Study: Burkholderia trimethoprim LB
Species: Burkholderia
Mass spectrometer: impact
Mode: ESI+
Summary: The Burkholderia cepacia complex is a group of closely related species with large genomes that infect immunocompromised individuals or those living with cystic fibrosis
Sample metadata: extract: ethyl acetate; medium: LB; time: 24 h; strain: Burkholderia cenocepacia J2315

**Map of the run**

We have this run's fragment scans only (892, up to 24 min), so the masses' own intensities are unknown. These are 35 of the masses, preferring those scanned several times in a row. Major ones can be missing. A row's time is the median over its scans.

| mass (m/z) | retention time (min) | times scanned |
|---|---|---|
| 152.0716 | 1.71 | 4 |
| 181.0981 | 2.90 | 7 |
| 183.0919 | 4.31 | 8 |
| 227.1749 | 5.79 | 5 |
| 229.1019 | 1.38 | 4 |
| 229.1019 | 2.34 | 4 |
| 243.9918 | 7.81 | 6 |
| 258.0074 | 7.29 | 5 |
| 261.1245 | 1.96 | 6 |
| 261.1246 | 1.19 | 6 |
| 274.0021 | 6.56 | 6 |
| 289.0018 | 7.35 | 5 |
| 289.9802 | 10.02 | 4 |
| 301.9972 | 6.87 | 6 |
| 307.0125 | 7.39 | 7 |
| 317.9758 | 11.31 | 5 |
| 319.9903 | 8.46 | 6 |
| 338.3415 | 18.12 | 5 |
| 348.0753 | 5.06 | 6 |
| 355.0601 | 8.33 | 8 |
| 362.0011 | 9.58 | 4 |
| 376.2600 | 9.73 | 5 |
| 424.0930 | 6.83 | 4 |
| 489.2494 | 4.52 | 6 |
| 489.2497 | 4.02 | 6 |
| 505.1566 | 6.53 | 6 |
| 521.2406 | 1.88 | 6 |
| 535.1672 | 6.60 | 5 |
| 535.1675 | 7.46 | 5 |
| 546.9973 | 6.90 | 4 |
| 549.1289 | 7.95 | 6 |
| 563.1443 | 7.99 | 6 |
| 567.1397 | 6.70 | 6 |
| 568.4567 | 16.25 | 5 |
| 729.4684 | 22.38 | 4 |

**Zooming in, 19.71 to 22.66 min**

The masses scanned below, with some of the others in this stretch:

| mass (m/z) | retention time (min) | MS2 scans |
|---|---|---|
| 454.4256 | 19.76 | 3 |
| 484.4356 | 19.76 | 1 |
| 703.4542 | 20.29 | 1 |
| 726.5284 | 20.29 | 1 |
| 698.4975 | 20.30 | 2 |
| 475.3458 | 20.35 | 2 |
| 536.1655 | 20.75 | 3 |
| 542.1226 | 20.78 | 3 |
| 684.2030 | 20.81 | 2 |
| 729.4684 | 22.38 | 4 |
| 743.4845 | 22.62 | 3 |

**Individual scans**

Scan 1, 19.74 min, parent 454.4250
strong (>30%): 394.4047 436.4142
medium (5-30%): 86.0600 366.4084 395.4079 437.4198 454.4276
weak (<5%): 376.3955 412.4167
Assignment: C28H56NO3+; most likely C28H55NO3 as [M+H]+. No structure assigned. Estimated probability 0.89.
Peak formulas, by exact mass:
- 454.4276: precursor
- 436.4142: C28H54NO2+ (H2O lost)
- 394.4047: C26H52NO+ (C2H4O2 lost)
- 376.3955: C26H50N+ (C2H6O3 lost)
- 366.4084: C25H52N+ (C3H4O3 lost)
- 86.0600: C4H8NO+
Candidates for C28H55NO3 [M+H]+, with the chance of each:
- CCCCCCCCCCCCCCCCCCCCCCCC(=O)C(CO)NC(C)=O (in silico) 0.12
- other 0.88

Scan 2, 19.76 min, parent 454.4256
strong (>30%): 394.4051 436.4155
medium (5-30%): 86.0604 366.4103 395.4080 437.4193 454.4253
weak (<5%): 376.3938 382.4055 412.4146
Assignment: C28H56NO3+; most likely C28H55NO3 as [M+H]+. No structure assigned. Estimated probability 0.89.
Peak formulas, by exact mass:
- 454.4253: precursor
- 436.4155: C28H54NO2+ (H2O lost)
- 394.4051: C26H52NO+ (C2H4O2 lost)
- 382.4055: C25H52NO+ (C3H4O2 lost)
- 376.3938: C26H50N+ (C2H6O3 lost)
- 366.4103: C25H52N+ (C3H4O3 lost)
- 86.0604: C4H8NO+
Candidates for C28H55NO3 [M+H]+, with the chance of each:
- CCCCCCCCCCCCCCCCCCCCCCCC(=O)C(CO)NC(C)=O (in silico) 0.12
- other 0.88

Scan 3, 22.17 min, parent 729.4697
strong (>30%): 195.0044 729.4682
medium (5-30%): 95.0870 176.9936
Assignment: C37H71NaO10P+; most likely C37H71O10P as [M+Na]+. No structure assigned. Estimated probability 1.00. Likely class: Glycerophospholipids.
Peak formulas, by exact mass:
- 729.4682: precursor
- 95.0870: C7H11+

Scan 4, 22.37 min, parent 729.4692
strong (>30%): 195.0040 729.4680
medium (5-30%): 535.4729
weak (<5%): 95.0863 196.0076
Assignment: C37H71NaO10P+; most likely C37H71O10P as [M+Na]+. No structure assigned. Estimated probability 1.00. Likely class: Glycerophospholipids.

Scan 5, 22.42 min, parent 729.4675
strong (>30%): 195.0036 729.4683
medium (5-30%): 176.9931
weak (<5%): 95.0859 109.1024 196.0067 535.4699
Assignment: C37H71NaO10P+; most likely C37H71O10P as [M+Na]+. No structure assigned. Estimated probability 1.00. Likely class: Glycerophospholipids.
Peak formulas, by exact mass:
- 729.4683: precursor
- 195.0036: C3H9NaO6P+
- 176.9931: C3H7NaO5P+
- 109.1024: C8H13+
- 95.0859: C7H11+

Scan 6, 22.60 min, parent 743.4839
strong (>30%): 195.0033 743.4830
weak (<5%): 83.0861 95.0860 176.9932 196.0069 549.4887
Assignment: C38H73NaO10P+; most likely C38H73O10P as [M+Na]+. No structure assigned. Estimated probability 0.97. Likely class: Glycerophospholipids.
Peak formulas, by exact mass:
- 743.4830: precursor
- 195.0033: C3H9NaO6P+
- 95.0860: C7H11+

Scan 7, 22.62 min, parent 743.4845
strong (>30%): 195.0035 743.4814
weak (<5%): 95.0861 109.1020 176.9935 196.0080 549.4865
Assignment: C38H73NaO10P+; most likely C38H73O10P as [M+Na]+. No structure assigned. Estimated probability 0.98. Likely class: Glycerophospholipids.
Peak formulas, by exact mass:
- 743.4814: precursor
- 195.0035: C3H9NaO6P+
- 95.0861: C7H11+

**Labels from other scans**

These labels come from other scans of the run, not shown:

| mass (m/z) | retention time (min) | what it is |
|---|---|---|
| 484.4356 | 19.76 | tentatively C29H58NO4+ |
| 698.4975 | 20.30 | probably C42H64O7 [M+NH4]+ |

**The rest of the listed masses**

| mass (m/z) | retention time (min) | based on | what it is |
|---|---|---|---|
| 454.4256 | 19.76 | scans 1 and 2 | probably C28H55NO3 [M+H]+ |
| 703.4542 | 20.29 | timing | probably [M+Na]+ of the molecule that gives 698.4975 (C42H64O7) |
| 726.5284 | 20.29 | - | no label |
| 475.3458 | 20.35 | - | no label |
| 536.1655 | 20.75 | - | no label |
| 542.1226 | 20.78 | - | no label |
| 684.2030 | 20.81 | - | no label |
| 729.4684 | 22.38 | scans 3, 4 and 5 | probably C37H71O10P [M+Na]+ |
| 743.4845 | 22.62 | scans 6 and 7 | probably C38H73O10P [M+Na]+ |

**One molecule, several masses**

- At 20.30 min, 2 masses probably come from one molecule, C42H64O7: 698.4975 [M+NH4]+ and 703.4542 [M+Na]+.